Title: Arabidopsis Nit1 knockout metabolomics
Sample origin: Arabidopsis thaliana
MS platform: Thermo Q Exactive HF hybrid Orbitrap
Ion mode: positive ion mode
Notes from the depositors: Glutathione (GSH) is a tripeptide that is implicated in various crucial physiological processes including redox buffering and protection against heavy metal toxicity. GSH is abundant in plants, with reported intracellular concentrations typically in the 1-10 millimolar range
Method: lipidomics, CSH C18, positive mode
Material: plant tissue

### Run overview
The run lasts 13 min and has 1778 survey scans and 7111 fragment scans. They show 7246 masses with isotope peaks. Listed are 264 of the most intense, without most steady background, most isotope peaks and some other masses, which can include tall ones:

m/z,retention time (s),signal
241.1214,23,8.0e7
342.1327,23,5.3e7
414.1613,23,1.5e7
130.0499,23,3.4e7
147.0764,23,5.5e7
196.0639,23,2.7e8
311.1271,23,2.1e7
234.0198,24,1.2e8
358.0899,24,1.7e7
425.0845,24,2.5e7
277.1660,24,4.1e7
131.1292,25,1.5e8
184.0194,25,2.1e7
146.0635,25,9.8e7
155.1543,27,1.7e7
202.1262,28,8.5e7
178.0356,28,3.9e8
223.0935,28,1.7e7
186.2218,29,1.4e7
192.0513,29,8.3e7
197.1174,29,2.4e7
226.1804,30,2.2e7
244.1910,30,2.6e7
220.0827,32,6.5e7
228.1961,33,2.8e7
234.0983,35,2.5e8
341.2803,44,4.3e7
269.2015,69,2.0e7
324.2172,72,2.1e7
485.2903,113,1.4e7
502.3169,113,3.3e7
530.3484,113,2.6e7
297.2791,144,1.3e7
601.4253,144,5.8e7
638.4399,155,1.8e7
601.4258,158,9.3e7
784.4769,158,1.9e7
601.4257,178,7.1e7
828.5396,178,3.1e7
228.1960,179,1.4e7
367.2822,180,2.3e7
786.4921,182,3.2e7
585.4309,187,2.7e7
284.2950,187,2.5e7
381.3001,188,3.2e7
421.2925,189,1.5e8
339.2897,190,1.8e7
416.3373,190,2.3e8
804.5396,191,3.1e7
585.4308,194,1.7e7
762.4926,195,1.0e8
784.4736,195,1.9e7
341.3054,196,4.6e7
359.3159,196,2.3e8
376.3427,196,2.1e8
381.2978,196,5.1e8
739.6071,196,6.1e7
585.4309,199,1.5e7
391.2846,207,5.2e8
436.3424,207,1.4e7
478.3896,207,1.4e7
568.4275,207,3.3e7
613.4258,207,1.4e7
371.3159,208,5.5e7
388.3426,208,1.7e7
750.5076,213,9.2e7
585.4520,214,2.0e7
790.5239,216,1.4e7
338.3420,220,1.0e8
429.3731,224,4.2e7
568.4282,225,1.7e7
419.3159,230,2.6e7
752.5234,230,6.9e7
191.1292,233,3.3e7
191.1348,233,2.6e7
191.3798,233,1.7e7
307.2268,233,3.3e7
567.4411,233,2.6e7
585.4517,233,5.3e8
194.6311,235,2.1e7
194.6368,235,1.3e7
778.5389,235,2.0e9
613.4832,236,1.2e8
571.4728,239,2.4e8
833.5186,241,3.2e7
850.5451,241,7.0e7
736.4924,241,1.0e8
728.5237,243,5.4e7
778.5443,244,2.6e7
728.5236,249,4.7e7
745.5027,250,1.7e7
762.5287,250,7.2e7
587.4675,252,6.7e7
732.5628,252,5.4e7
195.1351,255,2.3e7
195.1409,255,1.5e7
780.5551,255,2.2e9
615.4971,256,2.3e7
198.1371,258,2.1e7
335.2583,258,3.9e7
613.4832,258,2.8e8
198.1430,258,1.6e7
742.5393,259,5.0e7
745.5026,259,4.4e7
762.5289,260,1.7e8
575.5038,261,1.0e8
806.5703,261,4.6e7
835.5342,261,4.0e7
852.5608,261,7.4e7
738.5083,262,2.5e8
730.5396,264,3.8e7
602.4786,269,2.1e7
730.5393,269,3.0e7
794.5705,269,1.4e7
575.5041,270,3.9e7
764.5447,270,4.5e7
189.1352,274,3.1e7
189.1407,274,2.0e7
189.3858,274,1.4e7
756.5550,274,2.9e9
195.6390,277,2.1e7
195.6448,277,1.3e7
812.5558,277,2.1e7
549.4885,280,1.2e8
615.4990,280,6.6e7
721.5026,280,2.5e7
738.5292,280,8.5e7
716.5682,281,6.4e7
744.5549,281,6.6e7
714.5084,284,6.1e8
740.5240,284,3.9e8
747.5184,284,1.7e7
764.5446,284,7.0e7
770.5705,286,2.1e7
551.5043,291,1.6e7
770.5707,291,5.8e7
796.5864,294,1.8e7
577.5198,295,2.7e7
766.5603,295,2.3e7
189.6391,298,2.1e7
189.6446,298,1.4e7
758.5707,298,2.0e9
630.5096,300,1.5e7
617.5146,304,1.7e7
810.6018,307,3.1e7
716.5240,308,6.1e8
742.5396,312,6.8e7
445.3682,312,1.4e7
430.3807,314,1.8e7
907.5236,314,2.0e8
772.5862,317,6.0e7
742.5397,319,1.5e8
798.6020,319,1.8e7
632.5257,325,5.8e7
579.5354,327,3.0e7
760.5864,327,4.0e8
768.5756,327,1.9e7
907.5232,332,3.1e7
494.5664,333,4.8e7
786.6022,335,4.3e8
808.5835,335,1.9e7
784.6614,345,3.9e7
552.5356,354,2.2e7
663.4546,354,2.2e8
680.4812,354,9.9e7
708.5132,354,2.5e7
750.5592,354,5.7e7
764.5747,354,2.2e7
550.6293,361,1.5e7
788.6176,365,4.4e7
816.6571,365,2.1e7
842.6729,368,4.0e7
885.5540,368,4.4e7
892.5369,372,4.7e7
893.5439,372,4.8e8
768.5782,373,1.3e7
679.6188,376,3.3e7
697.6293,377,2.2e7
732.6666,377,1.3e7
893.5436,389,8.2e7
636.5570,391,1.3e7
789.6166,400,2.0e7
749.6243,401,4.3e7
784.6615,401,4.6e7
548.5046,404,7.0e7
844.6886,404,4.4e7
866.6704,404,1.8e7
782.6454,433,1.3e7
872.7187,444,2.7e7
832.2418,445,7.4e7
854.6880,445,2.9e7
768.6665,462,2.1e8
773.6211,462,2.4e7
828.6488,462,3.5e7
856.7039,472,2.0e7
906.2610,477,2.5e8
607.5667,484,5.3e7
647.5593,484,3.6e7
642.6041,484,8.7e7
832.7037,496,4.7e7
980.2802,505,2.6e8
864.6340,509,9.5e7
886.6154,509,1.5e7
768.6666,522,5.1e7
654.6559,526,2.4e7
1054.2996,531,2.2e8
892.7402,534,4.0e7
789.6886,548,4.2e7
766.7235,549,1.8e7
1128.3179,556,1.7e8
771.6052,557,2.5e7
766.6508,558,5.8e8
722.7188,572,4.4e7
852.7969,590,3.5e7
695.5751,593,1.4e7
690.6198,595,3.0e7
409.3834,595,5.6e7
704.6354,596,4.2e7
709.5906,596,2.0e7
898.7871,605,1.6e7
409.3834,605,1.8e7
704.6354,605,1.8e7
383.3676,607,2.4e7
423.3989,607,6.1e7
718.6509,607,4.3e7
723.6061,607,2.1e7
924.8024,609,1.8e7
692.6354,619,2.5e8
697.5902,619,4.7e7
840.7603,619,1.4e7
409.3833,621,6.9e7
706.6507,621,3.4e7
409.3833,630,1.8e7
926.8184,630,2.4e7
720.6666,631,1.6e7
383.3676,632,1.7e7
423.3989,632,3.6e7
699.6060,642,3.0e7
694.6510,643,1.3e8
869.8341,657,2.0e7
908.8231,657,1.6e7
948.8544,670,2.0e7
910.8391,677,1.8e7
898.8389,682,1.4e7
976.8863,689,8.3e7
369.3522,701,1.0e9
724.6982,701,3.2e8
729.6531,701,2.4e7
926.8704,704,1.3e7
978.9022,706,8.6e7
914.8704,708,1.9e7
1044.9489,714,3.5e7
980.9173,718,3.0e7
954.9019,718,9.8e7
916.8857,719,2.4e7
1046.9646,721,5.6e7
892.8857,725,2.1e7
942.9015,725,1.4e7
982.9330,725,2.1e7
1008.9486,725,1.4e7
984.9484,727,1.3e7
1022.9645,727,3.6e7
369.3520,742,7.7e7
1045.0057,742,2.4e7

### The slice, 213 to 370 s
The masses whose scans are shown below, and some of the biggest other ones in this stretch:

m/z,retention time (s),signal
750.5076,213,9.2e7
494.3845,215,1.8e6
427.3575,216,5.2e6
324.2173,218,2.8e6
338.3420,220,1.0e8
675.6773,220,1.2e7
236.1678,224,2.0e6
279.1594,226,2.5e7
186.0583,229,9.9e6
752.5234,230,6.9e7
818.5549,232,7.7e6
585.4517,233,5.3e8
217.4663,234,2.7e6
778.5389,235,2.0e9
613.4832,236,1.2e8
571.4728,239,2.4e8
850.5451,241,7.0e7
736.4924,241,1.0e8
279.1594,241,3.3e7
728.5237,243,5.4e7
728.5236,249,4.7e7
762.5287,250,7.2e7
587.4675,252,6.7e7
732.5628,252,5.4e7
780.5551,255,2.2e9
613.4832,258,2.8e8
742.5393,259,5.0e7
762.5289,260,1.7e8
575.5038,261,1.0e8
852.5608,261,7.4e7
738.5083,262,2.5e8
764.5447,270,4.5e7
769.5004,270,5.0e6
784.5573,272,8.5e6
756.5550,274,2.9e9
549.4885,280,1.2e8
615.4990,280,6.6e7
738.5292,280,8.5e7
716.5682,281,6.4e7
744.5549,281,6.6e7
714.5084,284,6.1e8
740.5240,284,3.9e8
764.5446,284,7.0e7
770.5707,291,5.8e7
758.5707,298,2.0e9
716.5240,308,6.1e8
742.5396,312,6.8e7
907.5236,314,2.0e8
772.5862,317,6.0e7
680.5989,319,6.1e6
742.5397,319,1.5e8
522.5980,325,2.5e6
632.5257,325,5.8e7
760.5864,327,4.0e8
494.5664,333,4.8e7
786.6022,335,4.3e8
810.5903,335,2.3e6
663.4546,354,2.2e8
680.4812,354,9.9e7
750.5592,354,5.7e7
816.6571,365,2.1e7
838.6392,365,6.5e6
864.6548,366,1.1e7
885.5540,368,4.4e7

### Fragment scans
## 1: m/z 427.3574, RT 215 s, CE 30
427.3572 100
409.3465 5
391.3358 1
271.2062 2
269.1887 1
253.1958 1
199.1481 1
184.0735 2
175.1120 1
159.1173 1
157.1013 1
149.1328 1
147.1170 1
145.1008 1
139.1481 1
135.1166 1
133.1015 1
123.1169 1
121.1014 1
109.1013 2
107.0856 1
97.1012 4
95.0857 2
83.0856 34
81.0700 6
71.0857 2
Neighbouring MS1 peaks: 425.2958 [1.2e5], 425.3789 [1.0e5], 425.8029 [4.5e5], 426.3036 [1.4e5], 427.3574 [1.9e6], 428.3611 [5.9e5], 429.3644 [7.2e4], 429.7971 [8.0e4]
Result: The ion is C29H47O2+. Confidence 1.00. Class: Steroids and steroid derivatives.
Assigned peaks:
m/z 71.0857 C5H11+
m/z 81.0700 C6H9+
m/z 83.0856 C6H11+
m/z 95.0857 C7H11+
m/z 97.1012 C7H13+
m/z 109.1013 C8H13+
m/z 159.1173 C12H15+
m/z 175.1120 C12H15O+
m/z 271.2062 C19H27O+
m/z 391.3358 C29H43+
m/z 409.3465 C29H45O+
m/z 427.3572 C29H47O2+ precursor

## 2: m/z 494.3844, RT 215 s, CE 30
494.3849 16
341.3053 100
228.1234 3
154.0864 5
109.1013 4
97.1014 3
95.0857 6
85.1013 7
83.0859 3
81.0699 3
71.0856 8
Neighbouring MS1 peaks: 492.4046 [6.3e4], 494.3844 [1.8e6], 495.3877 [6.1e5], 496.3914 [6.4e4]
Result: Ion C29H52NO5+; neutral C29H51NO5, RDBE 5; structure open.
Assigned peaks:
m/z 71.0856 C5H11+
m/z 85.1013 C6H13+
m/z 95.0857 C7H11+
m/z 154.0864 C8H12NO2+
m/z 341.3053 C21H41O3+
m/z 494.3849 C29H52NO5+ precursor

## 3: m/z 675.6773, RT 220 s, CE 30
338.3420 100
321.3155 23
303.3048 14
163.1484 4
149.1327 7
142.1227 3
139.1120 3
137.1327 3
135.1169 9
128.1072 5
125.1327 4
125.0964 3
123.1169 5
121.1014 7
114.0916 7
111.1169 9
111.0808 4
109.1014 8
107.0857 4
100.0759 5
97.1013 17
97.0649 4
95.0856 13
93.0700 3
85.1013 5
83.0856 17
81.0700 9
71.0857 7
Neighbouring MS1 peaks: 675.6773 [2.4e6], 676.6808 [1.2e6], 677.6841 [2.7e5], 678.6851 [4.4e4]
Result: The ion is C44H87N2O2+. Confidence 0.99. Class: Fatty Acyls.
Assigned peaks:
m/z 71.0857 C5H11+
m/z 81.0700 C6H9+
m/z 83.0856 C6H11+
m/z 85.1013 C6H13+
m/z 95.0856 C7H11+
m/z 97.1013 C7H13+
m/z 100.0759 C5H10NO+
m/z 109.1014 C8H13+
m/z 111.0808 C7H11O+
m/z 111.1169 C8H15+
m/z 114.0916 C6H12NO+
m/z 123.1169 C9H15+
m/z 128.1072 C7H14NO+
m/z 135.1169 C10H15+
m/z 149.1327 C11H17+
m/z 163.1484 C12H19+
m/z 303.3048 C22H39+
m/z 321.3155 C22H41O+
m/z 338.3420 C22H44NO+

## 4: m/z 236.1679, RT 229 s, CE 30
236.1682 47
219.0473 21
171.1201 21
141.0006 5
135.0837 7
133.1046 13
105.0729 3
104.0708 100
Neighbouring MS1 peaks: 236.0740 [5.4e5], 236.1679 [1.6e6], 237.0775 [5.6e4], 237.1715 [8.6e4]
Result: Tentative formulas, best first: C11H26NO2S+ 0.76. If C11H26NO2S+: peaks explained: 171.1201 C10H19S+, 135.0837 C6H15OS+, 133.1046 C7H17S+, 104.0708 C4H10NO2+.

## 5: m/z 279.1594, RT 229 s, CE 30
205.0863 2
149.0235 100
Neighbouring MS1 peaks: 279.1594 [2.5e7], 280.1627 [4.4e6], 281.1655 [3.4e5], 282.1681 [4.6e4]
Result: Tentatively Dibutyl phthalate, CCCCOC(=O)c1ccccc1C(=O)OCCCC or a related isomer (C16H22O4, [M+H]+). Confidence 0.61. Class: Benzene and substituted derivatives.
Candidates for C16H22O4 [M+H]+, with the chance of each:
Dibutyl phthalate, CCCCOC(=O)c1ccccc1C(=O)OCCCC: 0.48
Diisobutyl phthalate, CC(C)COC(=O)c1ccccc1C(=O)OCC(C)C: 0.07
Octyl hydrogen phthalate, CCCCCCCCOC(=O)c1ccccc1C(=O)O: 0.06
Butyl isobutyl phthalate, CCCCOC(=O)c1ccccc1C(=O)OCC(C)C: 0.03
something else: 0.36
Assigned peaks:
m/z 149.0235 C8H5O3+

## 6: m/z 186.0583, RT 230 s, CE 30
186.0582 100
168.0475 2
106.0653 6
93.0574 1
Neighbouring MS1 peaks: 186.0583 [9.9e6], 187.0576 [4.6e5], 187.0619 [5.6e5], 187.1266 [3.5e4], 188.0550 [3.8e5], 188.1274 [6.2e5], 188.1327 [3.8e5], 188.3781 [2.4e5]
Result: Best ion formula, uncertain: C8H12NO2S+. The call may need more than this one scan. Confidence 0.72.
Assigned peaks:
m/z 93.0574 C6H7N+•
m/z 106.0653 C7H8N+
m/z 168.0475 C8H10NOS+
m/z 186.0582 C8H12NO2S+ precursor

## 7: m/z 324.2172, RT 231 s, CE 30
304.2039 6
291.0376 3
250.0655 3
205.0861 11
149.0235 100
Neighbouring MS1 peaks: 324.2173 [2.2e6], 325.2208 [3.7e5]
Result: Likely formula C18H26O4 ([M+NH4]+, ion C18H30NO4+). Confidence 0.83. Class: Benzene and substituted derivatives.
Candidates for C18H26O4 [M+NH4]+, with the chance of each:
1-O-butyl 2-O-hexyl benzene-1,2-dicarboxylate, CCCCCCOC(=O)c1ccccc1C(=O)OCCCC: 0.12
something else: 0.88
Assigned peaks:
m/z 149.0235 C8H5O3+

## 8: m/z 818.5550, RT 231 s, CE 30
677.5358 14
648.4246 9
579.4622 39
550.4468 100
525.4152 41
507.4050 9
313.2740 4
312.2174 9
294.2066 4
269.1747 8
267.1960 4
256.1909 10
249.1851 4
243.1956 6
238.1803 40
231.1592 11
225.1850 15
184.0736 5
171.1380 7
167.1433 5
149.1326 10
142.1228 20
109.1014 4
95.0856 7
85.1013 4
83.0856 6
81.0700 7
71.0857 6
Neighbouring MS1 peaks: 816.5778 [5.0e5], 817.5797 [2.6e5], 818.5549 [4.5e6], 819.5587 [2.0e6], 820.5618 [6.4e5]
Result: Mass differences fit C2H8NO4P to 677.5358. By mass alone: 171.1380 C10H19O2+, 167.1433 C11H19O+, 149.1326 C11H17+, 142.1228 C8H16NO+, 95.0856 C7H11+, 83.0856 C6H11+, 81.0700 C6H9+, 71.0857 C5H11+.

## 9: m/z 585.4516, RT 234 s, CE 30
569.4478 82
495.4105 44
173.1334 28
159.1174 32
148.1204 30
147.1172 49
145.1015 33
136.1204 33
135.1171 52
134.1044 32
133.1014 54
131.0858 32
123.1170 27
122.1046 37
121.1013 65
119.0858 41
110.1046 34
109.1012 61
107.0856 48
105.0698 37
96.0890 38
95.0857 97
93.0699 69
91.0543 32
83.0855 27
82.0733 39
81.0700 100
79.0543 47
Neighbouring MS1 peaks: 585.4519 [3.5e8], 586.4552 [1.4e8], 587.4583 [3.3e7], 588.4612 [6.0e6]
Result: Best ion formula, uncertain: C37H61O5+.
Assigned peaks:
m/z 79.0543 C6H7+
m/z 81.0700 C6H9+
m/z 83.0855 C6H11+
m/z 91.0543 C7H7+
m/z 93.0699 C7H9+
m/z 95.0857 C7H11+
m/z 105.0698 C8H9+
m/z 107.0856 C8H11+
m/z 109.1012 C8H13+
m/z 119.0858 C9H11+
m/z 123.1170 C9H15+
m/z 131.0858 C10H11+
m/z 133.1014 C10H13+
m/z 135.1171 C10H15+
m/z 145.1015 C11H13+
m/z 147.1172 C11H15+
m/z 159.1174 C12H15+
m/z 173.1334 C13H17+

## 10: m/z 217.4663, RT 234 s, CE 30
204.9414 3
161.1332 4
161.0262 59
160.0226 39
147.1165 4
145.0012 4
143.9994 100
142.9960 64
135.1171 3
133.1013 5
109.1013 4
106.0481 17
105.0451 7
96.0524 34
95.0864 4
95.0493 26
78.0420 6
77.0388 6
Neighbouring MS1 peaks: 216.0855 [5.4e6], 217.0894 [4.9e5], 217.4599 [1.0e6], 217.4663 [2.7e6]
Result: No confident match or formula.

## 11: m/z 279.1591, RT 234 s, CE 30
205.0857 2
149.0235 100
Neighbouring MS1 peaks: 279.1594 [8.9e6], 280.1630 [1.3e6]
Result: Tentatively Dibutyl phthalate, CCCCOC(=O)c1ccccc1C(=O)OCCCC or a related isomer (C16H22O4, [M+H]+). Confidence 0.69. Class: Benzene and substituted derivatives.
Candidates for C16H22O4 [M+H]+, with the chance of each:
Dibutyl phthalate, CCCCOC(=O)c1ccccc1C(=O)OCCCC: 0.48
Diisobutyl phthalate, CC(C)COC(=O)c1ccccc1C(=O)OCC(C)C: 0.07
Octyl hydrogen phthalate, CCCCCCCCOC(=O)c1ccccc1C(=O)O: 0.05
something else: 0.40
Assigned peaks:
m/z 149.0235 C8H5O3+

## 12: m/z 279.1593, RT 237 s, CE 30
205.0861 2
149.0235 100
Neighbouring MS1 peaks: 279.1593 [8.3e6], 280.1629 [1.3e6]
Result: Tentatively Dibutyl phthalate, CCCCOC(=O)c1ccccc1C(=O)OCCCC or a related isomer (C16H22O4, [M+H]+). Confidence 0.61. Class: Benzene and substituted derivatives.
Candidates for C16H22O4 [M+H]+, with the chance of each:
Dibutyl phthalate, CCCCOC(=O)c1ccccc1C(=O)OCCCC: 0.47
Diisobutyl phthalate, CC(C)COC(=O)c1ccccc1C(=O)OCC(C)C: 0.07
Octyl hydrogen phthalate, CCCCCCCCOC(=O)c1ccccc1C(=O)O: 0.06
Butyl isobutyl phthalate, CCCCOC(=O)c1ccccc1C(=O)OCC(C)C: 0.03
something else: 0.37
Assigned peaks:
m/z 149.0235 C8H5O3+

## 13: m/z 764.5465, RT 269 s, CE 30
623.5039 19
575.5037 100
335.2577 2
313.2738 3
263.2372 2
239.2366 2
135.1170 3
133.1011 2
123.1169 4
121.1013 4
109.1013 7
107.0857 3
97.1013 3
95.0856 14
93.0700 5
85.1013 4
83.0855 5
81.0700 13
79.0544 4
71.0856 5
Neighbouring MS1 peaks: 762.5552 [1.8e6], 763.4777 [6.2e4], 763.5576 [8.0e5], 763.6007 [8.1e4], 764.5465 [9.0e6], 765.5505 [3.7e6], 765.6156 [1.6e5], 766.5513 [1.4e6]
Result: phosphatidylglycerol (or its isomer BMP); PG 34:2; C40H75O10P; [M+NH4]+.
Assigned peaks:
m/z 71.0856 C5H11+
m/z 81.0700 C6H9+
m/z 83.0855 C6H11+
m/z 93.0700 C7H9+
m/z 95.0856 C7H11+
m/z 109.1013 C8H13+
m/z 575.5037 C37H67O4+
m/z 623.5039 C37H70NO4P+•

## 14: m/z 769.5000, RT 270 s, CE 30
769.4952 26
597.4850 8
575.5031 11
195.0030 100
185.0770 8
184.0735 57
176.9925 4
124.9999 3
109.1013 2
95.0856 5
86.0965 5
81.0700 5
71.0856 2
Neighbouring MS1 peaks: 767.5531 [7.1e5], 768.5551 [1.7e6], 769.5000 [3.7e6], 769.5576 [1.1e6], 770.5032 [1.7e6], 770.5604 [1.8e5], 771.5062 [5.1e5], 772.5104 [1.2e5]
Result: Appears at about the same time as scan 13, and the two masses fit one molecule, C40H75O10P, as [M+NH4]+ there and [M+Na]+ here. Without that clue: By mass alone: 95.0856 C7H11+, 86.0965 C5H12N+.

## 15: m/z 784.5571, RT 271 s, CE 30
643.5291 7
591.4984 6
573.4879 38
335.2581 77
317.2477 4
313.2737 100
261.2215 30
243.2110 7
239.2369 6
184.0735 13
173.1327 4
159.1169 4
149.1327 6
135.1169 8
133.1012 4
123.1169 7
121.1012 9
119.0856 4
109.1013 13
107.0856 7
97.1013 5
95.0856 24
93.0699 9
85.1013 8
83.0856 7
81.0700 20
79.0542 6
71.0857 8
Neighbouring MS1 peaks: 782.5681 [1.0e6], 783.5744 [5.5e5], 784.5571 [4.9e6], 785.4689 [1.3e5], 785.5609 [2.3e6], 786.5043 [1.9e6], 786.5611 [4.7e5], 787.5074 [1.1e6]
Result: By mass alone: 149.1327 C11H17+, 135.1169 C10H15+, 123.1169 C9H15+, 109.1013 C8H13+, 107.0856 C8H11+, 97.1013 C7H13+, 95.0856 C7H11+, 93.0699 C7H9+, 85.1013 C6H13+, 83.0856 C6H11+, 81.0700 C6H9+, 79.0542 C6H7+, 71.0857 C5H11+.

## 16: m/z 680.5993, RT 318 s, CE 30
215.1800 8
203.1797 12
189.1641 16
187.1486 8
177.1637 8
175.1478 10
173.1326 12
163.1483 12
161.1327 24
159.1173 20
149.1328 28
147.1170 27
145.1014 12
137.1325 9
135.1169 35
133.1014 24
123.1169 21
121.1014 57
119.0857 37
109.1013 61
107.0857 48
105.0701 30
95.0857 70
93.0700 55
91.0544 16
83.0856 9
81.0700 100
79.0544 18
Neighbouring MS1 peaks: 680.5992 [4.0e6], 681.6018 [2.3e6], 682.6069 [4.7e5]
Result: Likely formula C45H74O3 ([M+NH4]+, ion C45H78NO3+). Confidence 0.74.
Assigned peaks:
m/z 79.0544 C6H7+
m/z 81.0700 C6H9+
m/z 83.0856 C6H11+
m/z 91.0544 C7H7+
m/z 93.0700 C7H9+
m/z 95.0857 C7H11+
m/z 105.0701 C8H9+
m/z 107.0857 C8H11+
m/z 109.1013 C8H13+
m/z 119.0857 C9H11+
m/z 123.1169 C9H15+
m/z 133.1014 C10H13+
m/z 135.1169 C10H15+
m/z 137.1325 C10H17+
m/z 145.1014 C11H13+
m/z 147.1170 C11H15+
m/z 149.1328 C11H17+
m/z 159.1173 C12H15+
m/z 161.1327 C12H17+
m/z 163.1483 C12H19+
m/z 173.1326 C13H17+
m/z 175.1478 C13H19+
m/z 177.1637 C13H21+
m/z 187.1486 C14H19+
m/z 189.1641 C14H21+
m/z 203.1797 C15H23+
m/z 215.1800 C16H23+

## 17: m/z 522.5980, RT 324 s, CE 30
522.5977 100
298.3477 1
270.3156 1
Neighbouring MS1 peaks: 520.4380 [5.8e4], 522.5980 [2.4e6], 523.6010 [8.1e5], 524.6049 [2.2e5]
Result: The ion is C36H76N+. Confidence 1.00. Class: Organonitrogen compounds.
Assigned peaks:
m/z 270.3156 C18H40N+
m/z 298.3477 C20H44N+
m/z 522.5977 C36H76N+ precursor

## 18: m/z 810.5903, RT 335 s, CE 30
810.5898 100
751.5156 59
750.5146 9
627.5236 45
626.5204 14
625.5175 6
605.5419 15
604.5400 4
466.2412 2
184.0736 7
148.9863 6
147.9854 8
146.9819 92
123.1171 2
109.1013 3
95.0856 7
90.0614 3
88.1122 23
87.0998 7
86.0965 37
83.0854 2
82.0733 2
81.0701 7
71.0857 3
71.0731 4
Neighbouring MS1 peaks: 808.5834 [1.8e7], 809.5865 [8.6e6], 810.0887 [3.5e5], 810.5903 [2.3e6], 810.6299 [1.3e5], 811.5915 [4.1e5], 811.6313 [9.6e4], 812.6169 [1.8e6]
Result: Tentatively the lipid PC 36:2 (C44H84NO8P, [M+Na]+). The selected precursor is its M+2 isotope peak. Confidence 0.58.

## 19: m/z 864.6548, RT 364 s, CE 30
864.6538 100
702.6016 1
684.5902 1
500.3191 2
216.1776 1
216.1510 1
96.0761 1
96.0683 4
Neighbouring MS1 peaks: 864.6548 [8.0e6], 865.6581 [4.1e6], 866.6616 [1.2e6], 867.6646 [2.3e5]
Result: The ion is C48H91NNaO10+.

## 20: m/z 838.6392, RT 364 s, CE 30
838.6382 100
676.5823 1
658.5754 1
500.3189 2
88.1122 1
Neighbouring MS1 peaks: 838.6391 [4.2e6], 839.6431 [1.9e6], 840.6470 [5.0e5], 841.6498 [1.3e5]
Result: Likely formula C46H89NO10 ([M+Na]+, ion C46H89NNaO10+). Confidence 0.90. Class: Sphingolipids.
Assigned peaks:
m/z 88.1122 C5H14N+
m/z 500.3189 C24H47NNaO8+
m/z 658.5754 C40H77NNaO4+
m/z 838.6382 C46H89NNaO10+ precursor

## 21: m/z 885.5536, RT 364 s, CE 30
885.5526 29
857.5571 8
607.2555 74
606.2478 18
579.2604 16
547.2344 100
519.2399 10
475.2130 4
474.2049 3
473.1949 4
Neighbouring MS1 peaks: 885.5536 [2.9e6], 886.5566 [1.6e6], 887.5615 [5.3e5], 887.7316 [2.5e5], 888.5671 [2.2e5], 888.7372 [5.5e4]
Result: Tentatively Pheophytin-b, C=Cc1c(C)c2cc3nc(c4c5[nH]c(cc6nc(cc1[nH]2)C(C=O)=C6CC)c(C)c5C(=O)C4C(=O)OC)C(CCC(=O)OCC=C(C)CCCC(C)CCCC(C)CCCC(C)C)C3C or a related isomer (C55H72N4O6, [M+H]+). Confidence 0.67. Class: Tetrapyrroles and derivatives.
Assigned peaks:
m/z 519.2399 C32H31N4O3+
m/z 547.2344 C33H31N4O4+
m/z 579.2604 C34H35N4O5+
m/z 606.2478 C35H34N4O6+•
m/z 607.2555 C35H35N4O6+
m/z 857.5571 C54H73N4O5+
m/z 885.5526 C55H73N4O6+ precursor

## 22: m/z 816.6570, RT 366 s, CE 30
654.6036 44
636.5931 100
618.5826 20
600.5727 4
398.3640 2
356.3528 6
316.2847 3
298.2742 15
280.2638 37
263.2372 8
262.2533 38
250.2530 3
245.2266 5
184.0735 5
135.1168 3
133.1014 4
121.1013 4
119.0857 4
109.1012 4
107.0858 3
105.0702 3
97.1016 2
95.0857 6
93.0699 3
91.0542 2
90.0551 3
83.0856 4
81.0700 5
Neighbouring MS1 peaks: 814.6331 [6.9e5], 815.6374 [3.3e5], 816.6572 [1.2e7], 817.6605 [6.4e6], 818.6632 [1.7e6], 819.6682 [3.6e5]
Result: Elutes with scan 20, and together they fit one molecule, C46H89NO10, as [M+Na]+ there and [M+H]+ here. Tentatively the lipid HexCer 40:1;O4 (C46H89NO10, [M+H]+). Confidence 0.68.
Assigned peaks:
m/z 81.0700 C6H9+
m/z 95.0857 C7H11+
m/z 133.1014 C10H13+
m/z 245.2266 C18H29+
m/z 262.2533 C18H32N+
m/z 263.2372 C18H31O+
m/z 280.2638 C18H34NO+
m/z 298.2742 C18H36NO2+
m/z 356.3528 C22H46NO2+
m/z 618.5826 C40H76NO3+
m/z 636.5931 C40H78NO4+
m/z 654.6036 C40H80NO5+

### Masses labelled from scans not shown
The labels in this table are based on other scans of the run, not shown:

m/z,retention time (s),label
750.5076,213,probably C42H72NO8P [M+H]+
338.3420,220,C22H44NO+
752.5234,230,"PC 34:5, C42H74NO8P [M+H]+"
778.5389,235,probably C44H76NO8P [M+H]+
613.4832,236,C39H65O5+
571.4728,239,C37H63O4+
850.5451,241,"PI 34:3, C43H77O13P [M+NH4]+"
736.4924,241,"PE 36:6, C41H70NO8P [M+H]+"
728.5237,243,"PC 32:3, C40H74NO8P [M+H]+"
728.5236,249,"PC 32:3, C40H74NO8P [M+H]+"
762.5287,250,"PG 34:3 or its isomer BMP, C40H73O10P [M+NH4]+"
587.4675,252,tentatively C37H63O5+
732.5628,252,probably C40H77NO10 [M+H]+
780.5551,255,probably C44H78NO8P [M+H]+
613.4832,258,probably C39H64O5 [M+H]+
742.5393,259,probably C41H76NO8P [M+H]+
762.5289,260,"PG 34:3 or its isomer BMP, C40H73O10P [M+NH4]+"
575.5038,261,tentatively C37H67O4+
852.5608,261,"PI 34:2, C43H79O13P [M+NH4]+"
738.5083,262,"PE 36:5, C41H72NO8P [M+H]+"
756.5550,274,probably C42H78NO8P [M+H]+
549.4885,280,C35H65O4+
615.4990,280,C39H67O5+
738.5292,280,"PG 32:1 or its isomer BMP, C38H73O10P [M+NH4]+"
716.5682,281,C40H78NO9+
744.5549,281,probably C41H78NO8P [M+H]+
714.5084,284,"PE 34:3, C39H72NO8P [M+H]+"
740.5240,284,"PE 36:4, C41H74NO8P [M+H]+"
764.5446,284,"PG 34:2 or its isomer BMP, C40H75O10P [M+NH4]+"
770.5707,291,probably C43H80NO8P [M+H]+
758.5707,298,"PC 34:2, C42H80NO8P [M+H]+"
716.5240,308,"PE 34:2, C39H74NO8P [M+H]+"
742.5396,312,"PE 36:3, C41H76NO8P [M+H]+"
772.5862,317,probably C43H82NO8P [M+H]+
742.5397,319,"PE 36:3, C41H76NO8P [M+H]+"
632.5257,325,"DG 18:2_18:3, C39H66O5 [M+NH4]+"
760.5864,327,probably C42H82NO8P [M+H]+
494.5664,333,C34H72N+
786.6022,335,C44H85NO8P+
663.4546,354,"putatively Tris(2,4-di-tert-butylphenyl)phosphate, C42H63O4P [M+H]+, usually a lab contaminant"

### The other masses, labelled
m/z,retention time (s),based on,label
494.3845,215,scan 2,C29H52NO5+
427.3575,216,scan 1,C29H47O2+
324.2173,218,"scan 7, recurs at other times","probably C18H26O4 [M+NH4]+ (perhaps background, or a peak's tail)"
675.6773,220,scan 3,C44H87N2O2+
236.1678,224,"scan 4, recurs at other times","no label (perhaps background, or a peak's tail)"
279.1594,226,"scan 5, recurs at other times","tentatively Dibutyl phthalate or an isomer, C16H22O4 [M+H]+, usually a lab contaminant (perhaps background, or a peak's tail)"
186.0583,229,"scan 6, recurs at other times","tentatively C8H12NO2S+ (perhaps background, or a peak's tail)"
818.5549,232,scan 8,no label
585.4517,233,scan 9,tentatively C37H61O5+
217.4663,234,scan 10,no label
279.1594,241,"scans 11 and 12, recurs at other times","tentatively Dibutyl phthalate or an isomer, C16H22O4 [M+H]+, usually a lab contaminant (perhaps background, or a peak's tail)"
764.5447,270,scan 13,"PG 34:2 or its isomer BMP, C40H75O10P [M+NH4]+"
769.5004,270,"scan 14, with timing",probably [M+Na]+ of the molecule that gives 764.5447 (PG 34:2 or its isomer BMP)
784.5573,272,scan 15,no label
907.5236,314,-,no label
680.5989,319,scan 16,probably C45H74O3 [M+NH4]+
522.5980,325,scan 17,C36H76N+
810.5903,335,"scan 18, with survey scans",probably an isotope peak of 808.5835
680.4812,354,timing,"probably [M+NH4]+ of the molecule that gives 663.4546 (putatively Tris(2,4-di-tert-butylphenyl)phosphate), usually a lab contaminant"
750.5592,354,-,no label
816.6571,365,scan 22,"tentatively HexCer 40:1;O4, C46H89NO10 [M+H]+"
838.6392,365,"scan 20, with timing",probably [M+Na]+ of the molecule that gives 816.6571 (tentatively HexCer 40:1;O4)
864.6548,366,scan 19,probably C48H91NNaO10+
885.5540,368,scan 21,"tentatively Pheophytin-b or an isomer, C55H72N4O6 [M+H]+"

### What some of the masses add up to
- At 270 s, 2 masses probably come from one molecule, PG 34:2 or its isomer BMP (C40H75O10P): 764.5447 [M+NH4]+ and 769.5004 [M+Na]+.
- At 354 s, 2 masses probably come from one molecule, putatively Tris(2,4-di-tert-butylphenyl)phosphate (C42H63O4P), usually a lab contaminant: 663.4546 [M+H]+ and 680.4812 [M+NH4]+.
- At 365 s, 2 masses probably come from one molecule, tentatively HexCer 40:1;O4 (C46H89NO10): 816.6571 [M+H]+ and 838.6392 [M+Na]+.